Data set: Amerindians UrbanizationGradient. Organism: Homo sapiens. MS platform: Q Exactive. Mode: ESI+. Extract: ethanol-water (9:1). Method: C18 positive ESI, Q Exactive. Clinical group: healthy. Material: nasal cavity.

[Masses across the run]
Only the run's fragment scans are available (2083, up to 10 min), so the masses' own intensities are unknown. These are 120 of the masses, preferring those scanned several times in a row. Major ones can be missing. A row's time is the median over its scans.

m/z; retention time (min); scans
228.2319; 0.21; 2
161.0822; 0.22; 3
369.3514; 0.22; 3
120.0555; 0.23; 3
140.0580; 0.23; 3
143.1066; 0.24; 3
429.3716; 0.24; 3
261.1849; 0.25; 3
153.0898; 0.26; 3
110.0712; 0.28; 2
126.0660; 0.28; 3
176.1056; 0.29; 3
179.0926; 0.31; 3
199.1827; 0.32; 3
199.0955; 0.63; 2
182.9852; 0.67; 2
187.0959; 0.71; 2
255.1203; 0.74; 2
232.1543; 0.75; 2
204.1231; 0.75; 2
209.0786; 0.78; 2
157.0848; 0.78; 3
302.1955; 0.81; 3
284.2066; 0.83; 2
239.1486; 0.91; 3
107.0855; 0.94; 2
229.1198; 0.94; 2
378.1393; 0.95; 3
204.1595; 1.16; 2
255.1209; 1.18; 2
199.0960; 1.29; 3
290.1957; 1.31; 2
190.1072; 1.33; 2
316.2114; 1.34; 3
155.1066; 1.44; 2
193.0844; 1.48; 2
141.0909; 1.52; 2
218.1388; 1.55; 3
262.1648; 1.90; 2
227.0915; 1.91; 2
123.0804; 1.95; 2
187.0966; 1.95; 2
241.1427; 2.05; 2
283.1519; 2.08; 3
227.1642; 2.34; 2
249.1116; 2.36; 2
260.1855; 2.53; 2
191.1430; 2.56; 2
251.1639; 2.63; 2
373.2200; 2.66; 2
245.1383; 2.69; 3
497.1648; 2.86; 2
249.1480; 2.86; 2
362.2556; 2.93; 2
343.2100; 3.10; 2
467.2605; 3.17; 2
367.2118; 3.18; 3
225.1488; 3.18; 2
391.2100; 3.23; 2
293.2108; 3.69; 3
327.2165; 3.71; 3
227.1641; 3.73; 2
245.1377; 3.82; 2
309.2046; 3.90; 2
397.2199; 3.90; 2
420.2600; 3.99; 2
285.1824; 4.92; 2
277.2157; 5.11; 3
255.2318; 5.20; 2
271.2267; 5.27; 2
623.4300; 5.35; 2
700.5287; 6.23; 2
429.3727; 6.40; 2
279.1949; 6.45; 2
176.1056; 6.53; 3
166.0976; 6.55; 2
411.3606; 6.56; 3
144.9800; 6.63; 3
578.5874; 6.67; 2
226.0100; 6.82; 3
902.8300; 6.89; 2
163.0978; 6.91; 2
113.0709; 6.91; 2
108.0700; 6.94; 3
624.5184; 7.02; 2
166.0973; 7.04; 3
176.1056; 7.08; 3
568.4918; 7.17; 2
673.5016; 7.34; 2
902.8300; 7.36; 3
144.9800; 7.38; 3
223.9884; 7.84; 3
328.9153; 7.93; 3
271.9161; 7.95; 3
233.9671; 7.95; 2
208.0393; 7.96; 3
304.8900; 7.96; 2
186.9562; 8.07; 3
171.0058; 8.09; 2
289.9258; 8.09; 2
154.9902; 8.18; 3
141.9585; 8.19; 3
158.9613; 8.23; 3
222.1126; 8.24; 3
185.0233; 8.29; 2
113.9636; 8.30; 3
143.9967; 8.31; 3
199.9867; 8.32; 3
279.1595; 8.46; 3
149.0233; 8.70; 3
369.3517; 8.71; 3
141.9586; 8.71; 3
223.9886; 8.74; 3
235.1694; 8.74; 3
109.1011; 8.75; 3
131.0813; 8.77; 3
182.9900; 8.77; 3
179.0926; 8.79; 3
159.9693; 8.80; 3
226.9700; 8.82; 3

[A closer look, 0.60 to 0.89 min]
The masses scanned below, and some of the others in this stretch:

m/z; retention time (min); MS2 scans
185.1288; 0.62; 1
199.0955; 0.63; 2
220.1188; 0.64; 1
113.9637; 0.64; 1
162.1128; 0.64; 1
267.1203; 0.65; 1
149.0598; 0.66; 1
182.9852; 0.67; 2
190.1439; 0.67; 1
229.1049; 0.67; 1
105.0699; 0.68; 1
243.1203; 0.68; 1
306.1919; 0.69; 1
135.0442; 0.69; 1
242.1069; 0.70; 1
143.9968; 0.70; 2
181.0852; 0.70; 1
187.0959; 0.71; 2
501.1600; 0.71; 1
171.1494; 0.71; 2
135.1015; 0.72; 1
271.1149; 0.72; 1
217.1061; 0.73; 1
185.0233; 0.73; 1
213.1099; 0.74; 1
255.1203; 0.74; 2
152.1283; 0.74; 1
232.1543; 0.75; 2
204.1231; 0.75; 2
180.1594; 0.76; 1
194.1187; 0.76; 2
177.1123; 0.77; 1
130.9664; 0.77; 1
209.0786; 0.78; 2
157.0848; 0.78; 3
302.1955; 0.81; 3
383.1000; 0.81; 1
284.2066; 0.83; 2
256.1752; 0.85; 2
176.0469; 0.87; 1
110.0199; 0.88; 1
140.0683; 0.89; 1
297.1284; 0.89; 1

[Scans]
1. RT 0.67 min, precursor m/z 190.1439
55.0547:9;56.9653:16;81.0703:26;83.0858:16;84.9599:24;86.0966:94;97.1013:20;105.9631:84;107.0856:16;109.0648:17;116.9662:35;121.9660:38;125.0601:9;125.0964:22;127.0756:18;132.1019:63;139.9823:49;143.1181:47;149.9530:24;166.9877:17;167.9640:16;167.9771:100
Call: Best ion formula, uncertain: C9H20NO3+. This scan alone may not settle the call. Some main peaks are unassigned, so the spectrum may be mixed.

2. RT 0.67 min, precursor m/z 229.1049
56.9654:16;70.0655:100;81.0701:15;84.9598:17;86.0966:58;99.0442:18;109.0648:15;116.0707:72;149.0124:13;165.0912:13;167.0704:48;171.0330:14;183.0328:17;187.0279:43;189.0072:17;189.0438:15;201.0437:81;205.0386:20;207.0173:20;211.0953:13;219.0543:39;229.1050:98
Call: Mass differences fit H2O to 211.0953. Fragments with one fitting formula: 86.0966 C5H12N+, 70.0655 C4H8N+. Formula: undetermined. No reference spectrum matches.

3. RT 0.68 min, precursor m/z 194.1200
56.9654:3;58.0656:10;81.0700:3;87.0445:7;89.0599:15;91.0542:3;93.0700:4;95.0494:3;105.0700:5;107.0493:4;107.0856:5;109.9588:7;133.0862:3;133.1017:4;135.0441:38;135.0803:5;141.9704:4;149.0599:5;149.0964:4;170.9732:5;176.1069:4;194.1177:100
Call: Ion C11H16NO2+, likely [M+H]+ of C11H15NO2; structure open.
Assigned peaks: 58.0656 = C3H8N+ loss of C8H8O2; 81.0700 = C6H9+ loss of C5H7NO2; 87.0445 = C4H7O2+ loss of C7H9N; 91.0542 = C7H7+ loss of C4H9NO2; 93.0700 = C7H9+ loss of C4H7NO2; 95.0494 = C6H7O+ loss of C5H9NO; 105.0700 = C8H9+ loss of C3H7NO2; 107.0493 = C7H7O+ loss of C4H9NO; 107.0856 = C8H11+ loss of C3H5NO2; 135.0441 = C8H7O2+ loss of C3H9N; 135.0803 = C9H11O+ loss of C2H5NO; 149.0599 = C9H9O2+ loss of C2H7N; 149.0964 = C10H13O+ loss of CH3NO; 176.1069 = C11H14NO+ loss of H2O; 194.1177 = C11H16NO2+ precursor

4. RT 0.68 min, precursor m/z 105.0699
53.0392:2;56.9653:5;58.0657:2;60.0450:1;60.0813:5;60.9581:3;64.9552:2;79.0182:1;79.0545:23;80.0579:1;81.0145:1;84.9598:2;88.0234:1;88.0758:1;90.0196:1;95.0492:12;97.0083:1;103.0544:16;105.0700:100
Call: The ion is C8H9+. This scan alone may not settle the call.

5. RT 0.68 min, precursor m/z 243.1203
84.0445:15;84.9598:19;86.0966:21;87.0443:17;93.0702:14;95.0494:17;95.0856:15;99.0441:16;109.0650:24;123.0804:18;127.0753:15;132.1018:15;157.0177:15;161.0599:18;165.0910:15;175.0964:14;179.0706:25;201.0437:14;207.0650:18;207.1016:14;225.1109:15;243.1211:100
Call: Mass differences fit H2O to 225.1109. Fragments with one fitting formula: 93.0702 C7H9+, 87.0443 C4H7O2+, 86.0966 C5H12N+, 84.0445 C4H6NO+. Formula: undetermined. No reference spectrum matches.

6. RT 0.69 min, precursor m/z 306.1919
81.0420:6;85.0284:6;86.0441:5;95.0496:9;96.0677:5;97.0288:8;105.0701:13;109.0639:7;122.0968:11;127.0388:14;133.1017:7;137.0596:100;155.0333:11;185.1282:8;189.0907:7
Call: Fragments with one fitting formula: 105.0701 C8H9+, 97.0288 C5H5O2+, 95.0496 C6H7O+, 85.0284 C4H5O2+. Ranked ion formulas (unconfirmed): C14H28NO6+, score 0.44. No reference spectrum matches.

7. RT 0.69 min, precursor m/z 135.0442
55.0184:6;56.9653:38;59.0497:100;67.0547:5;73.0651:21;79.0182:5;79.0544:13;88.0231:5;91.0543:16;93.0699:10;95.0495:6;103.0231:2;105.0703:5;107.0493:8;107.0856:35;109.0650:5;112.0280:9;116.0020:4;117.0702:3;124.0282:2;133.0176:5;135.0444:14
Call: The ion is C8H7O2+.

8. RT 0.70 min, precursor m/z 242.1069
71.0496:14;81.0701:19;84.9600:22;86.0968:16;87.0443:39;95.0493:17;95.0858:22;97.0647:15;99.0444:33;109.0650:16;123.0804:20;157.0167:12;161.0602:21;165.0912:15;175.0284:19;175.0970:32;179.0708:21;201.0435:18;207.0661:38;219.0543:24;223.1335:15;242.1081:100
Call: Fragments with one fitting formula: 109.0650 C7H9O+, 95.0858 C7H11+, 95.0493 C6H7O+, 86.0968 C5H12N+, 81.0701 C6H9+, 71.0496 C4H7O+. Formula: undetermined. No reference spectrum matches.

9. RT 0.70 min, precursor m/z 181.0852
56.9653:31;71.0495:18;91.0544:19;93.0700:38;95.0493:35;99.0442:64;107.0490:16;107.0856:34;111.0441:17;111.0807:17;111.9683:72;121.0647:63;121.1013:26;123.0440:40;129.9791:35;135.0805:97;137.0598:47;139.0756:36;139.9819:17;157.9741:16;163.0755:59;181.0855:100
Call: Ion C10H13O3+, likely [M+H]+ of C10H12O3; structure open.
Assigned peaks: 71.0495 = C4H7O+ loss of C6H6O2; 91.0544 = C7H7+ loss of C3H6O3; 93.0700 = C7H9+ loss of C3H4O3; 95.0493 = C6H7O+ loss of C4H6O2; 99.0442 = C5H7O2+ loss of C5H6O; 107.0490 = C7H7O+ loss of C3H6O2; 107.0856 = C8H11+ loss of C2H2O3; 111.0441 = C6H7O2+ loss of C4H6O; 111.0807 = C7H11O+ loss of C3H2O2; 121.0647 = C8H9O+ loss of C2H4O2; 123.0440 = C7H7O2+ loss of C3H6O; 135.0805 = C9H11O+ loss of CH2O2; 137.0598 = C8H9O2+ loss of C2H4O; 139.0756 = C8H11O2+ loss of C2H2O; 163.0755 = C10H11O2+ loss of H2O; 181.0855 = C10H13O3+ precursor

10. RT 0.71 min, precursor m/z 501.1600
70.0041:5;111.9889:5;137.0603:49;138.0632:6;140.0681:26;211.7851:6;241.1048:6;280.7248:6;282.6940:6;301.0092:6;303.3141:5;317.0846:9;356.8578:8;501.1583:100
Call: The ion is C20H30NaO13+. This scan alone may not settle the call.

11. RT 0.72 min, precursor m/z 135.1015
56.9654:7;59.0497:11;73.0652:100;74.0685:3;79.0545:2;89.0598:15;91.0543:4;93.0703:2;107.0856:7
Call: [M+H]+ of C6H14O3, probably 2-(2-Ethoxyethoxy)ethanol, CCOCCOCCO.
Assigned peaks: 59.0497 = C3H7O+ loss of C3H8O2; 73.0652 = C4H9O+ (*CCOCC); 89.0598 = C4H9O2+ loss of C2H6O
Candidates for C6H14O3 [M+H]+, with the chance of each: 2-(2-Ethoxyethoxy)ethanol, CCOCCOCCO: 0.79; other: 0.21

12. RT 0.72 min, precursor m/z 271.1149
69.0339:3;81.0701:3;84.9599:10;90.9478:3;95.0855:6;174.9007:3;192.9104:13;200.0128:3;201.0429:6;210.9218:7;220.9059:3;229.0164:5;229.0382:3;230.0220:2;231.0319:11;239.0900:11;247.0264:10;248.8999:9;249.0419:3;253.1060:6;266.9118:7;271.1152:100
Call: Ion C11H20NaO6+, likely [M+Na]+ of C11H20O6; structure open.

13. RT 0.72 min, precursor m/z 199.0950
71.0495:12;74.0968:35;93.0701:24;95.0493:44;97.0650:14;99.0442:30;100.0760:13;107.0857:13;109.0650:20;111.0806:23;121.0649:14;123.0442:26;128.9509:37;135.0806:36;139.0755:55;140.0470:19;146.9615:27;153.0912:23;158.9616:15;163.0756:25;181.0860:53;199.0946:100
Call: Fragments with one fitting formula: 135.0806 C9H11O+, 123.0442 C7H7O2+, 121.0649 C8H9O+, 111.0806 C7H11O+, 109.0650 C7H9O+, 107.0857 C8H11+, 99.0442 C5H7O2+, 97.0650 C6H9O+, 95.0493 C6H7O+, 93.0701 C7H9+, 71.0495 C4H7O+. Formula: undetermined. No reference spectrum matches.

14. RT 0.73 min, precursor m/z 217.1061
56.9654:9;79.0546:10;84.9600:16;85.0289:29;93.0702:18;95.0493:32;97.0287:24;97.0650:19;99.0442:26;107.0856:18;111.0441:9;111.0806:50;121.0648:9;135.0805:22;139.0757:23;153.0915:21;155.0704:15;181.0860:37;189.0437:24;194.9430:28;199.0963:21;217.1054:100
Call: Mass differences fit H2O to 199.0963, 2 H2O to 181.0860, CH2O2 + H2O to 153.0915. Ranked ion formulas (unconfirmed): C10H17O5+, score 0.82. Assuming C10H17O5+: assigned product ions: 199.0963 C10H15O4+, 181.0860 C10H13O3+, 155.0704 C8H11O3+, 153.0915 C9H13O2+, 139.0757 C8H11O2+, 135.0805 C9H11O+, 121.0648 C8H9O+, 111.0806 C7H11O+, 111.0441 C6H7O2+, 107.0856 C8H11+, 99.0442 C5H7O2+, 97.0650 C6H9O+, 97.0287 C5H5O2+, 95.0493 C6H7O+, 93.0702 C7H9+, 85.0289 C4H5O2+, 79.0546 C6H7+. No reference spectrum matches.

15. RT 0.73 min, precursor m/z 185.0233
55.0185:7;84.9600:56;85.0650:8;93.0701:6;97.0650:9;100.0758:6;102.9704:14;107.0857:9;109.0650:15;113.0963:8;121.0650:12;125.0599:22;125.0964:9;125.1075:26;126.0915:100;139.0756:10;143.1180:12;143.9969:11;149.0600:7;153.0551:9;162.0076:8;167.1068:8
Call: Reads as calcium adduct ion (CaC6H8N3Na+). This scan alone may not settle the call.

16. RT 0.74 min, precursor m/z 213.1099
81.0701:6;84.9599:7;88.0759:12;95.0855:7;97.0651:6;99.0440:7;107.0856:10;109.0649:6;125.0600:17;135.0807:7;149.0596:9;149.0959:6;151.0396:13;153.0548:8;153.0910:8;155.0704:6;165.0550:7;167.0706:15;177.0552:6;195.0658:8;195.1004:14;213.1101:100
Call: Best ion formula, uncertain: C9H18NaO4+. This spectrum alone may not be enough to confirm it.

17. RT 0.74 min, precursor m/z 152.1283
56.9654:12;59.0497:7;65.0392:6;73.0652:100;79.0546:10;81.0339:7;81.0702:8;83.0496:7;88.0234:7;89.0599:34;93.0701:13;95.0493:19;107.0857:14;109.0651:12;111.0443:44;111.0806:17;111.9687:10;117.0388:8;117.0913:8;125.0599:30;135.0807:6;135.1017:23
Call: Comes out with scan 11, and together they fit one molecule, C6H14O3, as [M+H]+ there and [M+NH4]+ here. [M+NH4]+ of C6H14O3; best candidate, uncertain: 2-(2-Ethoxyethoxy)ethanol, CCOCCOCCO.

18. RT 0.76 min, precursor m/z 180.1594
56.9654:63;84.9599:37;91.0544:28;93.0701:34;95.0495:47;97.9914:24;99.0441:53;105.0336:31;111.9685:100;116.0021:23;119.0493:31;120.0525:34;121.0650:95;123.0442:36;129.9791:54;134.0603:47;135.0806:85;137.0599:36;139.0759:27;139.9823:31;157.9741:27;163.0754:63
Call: Best ion formula, uncertain: C8H22NO3+. This ion alone may not settle the call. Some main peaks are unassigned, so the spectrum may be mixed.

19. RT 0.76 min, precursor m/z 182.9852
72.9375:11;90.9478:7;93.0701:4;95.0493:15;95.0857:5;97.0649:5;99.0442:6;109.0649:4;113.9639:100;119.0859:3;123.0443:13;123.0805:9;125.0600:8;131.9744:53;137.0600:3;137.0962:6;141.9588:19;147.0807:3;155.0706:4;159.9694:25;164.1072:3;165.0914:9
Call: Reads as iron adduct ion (FeC5H7N2O2+). This scan alone may not settle the call.

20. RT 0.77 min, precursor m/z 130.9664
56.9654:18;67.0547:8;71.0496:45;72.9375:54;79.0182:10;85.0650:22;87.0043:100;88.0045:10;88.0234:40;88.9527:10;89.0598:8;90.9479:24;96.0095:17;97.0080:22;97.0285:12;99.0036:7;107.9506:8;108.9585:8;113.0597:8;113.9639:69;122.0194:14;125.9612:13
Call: Reads as iron adduct ion (FeC2H5NO2+).

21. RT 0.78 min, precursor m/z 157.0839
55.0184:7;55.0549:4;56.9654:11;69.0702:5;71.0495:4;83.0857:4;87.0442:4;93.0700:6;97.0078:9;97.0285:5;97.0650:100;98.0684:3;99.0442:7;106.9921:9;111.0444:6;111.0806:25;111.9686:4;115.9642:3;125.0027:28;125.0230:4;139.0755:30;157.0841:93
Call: Best ion formula, uncertain: C6H14NaO3+. This scan alone may not settle the call.
Assigned peaks: 55.0184 = C3H3O+; 69.0702 = C5H9+; 83.0857 = C6H11+; 97.0650 = C6H9O+; 157.0841 = C6H14NaO3+ precursor

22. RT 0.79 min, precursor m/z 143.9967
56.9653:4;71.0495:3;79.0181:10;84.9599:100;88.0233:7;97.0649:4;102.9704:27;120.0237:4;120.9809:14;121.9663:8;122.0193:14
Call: Reads as inorganic or metal-containing ion.

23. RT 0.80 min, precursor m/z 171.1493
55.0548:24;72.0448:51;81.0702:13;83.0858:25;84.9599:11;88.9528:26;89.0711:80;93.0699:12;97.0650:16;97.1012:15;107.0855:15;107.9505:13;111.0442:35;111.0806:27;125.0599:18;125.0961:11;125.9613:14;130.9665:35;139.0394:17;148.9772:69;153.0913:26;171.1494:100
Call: Ion C9H19N2O+, likely [M+H]+ of C9H18N2O; structure open.
Assigned peaks: 55.0548 = C4H7+ loss of C5H12N2O; 72.0448 = C3H6NO+ loss of C6H13N; 81.0702 = C6H9+ loss of C3H10N2O; 83.0858 = C6H11+ loss of C3H8N2O; 89.0711 = C3H9N2O+ loss of C6H10; 93.0699 = C7H9+; 97.0650 = C6H9O+ loss of C3H10N2; 97.1012 = C7H13+ loss of C2H6N2O; 107.0855 = C8H11+; 111.0806 = C7H11O+ loss of C2H8N2; 171.1494 = C9H19N2O+ precursor

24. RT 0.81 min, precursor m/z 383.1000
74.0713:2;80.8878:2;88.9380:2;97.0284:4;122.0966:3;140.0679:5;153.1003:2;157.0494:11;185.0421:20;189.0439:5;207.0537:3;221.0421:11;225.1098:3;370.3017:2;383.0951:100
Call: Fragments with one fitting formula: 122.0966 C8H12N+, 74.0713 C2H8N3+. Formula: undetermined. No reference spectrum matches.

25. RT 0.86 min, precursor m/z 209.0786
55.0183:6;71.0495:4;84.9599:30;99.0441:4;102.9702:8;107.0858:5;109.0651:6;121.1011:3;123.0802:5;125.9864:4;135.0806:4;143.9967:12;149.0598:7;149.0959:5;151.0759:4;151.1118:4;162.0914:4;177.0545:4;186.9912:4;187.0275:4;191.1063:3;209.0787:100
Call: The ion is C9H14NaO4+. This ion alone may not settle the call.

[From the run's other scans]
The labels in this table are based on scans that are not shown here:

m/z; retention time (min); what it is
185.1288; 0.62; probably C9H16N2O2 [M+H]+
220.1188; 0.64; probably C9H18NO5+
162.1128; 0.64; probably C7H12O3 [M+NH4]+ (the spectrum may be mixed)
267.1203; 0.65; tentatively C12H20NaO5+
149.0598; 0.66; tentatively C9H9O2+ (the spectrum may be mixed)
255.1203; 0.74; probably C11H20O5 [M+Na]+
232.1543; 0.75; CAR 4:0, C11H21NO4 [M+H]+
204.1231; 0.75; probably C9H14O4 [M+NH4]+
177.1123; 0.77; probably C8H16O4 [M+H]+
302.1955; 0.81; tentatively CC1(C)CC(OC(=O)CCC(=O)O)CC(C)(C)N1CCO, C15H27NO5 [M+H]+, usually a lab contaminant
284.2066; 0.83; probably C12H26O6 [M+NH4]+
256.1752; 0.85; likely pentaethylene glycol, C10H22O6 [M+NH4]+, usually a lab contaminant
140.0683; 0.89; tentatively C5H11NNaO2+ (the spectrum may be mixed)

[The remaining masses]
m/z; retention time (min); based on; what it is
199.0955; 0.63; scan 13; unknown
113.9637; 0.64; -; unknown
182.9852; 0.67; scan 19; probably an iron adduct ion
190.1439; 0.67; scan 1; tentatively C9H20NO3+ (the spectrum may be mixed)
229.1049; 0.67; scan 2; unknown
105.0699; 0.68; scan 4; probably C8H9+
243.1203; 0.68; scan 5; unknown
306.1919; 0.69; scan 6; unknown
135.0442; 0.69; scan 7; probably C8H7O2+
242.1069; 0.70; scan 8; unknown
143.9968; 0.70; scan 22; probably an inorganic or metal-containing ion
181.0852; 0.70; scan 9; probably C10H12O3 [M+H]+
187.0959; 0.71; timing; probably [M+H]+ of the molecule that gives 204.1231 (C9H14O4)
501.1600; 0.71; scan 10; probably C20H30NaO13+
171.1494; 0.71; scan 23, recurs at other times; probably C9H18N2O [M+H]+ (perhaps background, or a peak's tail)
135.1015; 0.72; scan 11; likely 2-(2-Ethoxyethoxy)ethanol, C6H14O3 [M+H]+, usually a lab contaminant
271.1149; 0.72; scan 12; probably C11H20O6 [M+Na]+
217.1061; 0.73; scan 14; unknown
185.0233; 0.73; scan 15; probably a calcium adduct ion
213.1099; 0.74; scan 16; tentatively C9H18NaO4+
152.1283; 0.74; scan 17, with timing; probably [M+NH4]+ of the molecule that gives 135.1015 (likely 2-(2-Ethoxyethoxy)ethanol), usually a lab contaminant
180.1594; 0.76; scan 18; tentatively C8H22NO3+ (the spectrum may be mixed)
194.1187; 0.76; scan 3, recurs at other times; probably C11H15NO2 [M+H]+ (perhaps background, or a peak's tail)
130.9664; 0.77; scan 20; probably an iron adduct ion
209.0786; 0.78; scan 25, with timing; probably [M+Na]+ of the molecule that gives 204.1231 (C9H14O4)
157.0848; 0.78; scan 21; tentatively C6H14NaO3+
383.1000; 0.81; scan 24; unknown
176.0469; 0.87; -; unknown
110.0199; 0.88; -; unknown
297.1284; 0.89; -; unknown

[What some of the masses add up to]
- At 0.72 min, 2 masses probably come from one molecule, likely 2-(2-Ethoxyethoxy)ethanol (C6H14O3), usually a lab contaminant: 135.1015 [M+H]+ and 152.1283 [M+NH4]+.
- At 0.75 min, 3 masses probably come from one molecule, C9H14O4: 204.1231 [M+NH4]+, 187.0959 [M+H]+ and 209.0786 [M+Na]+.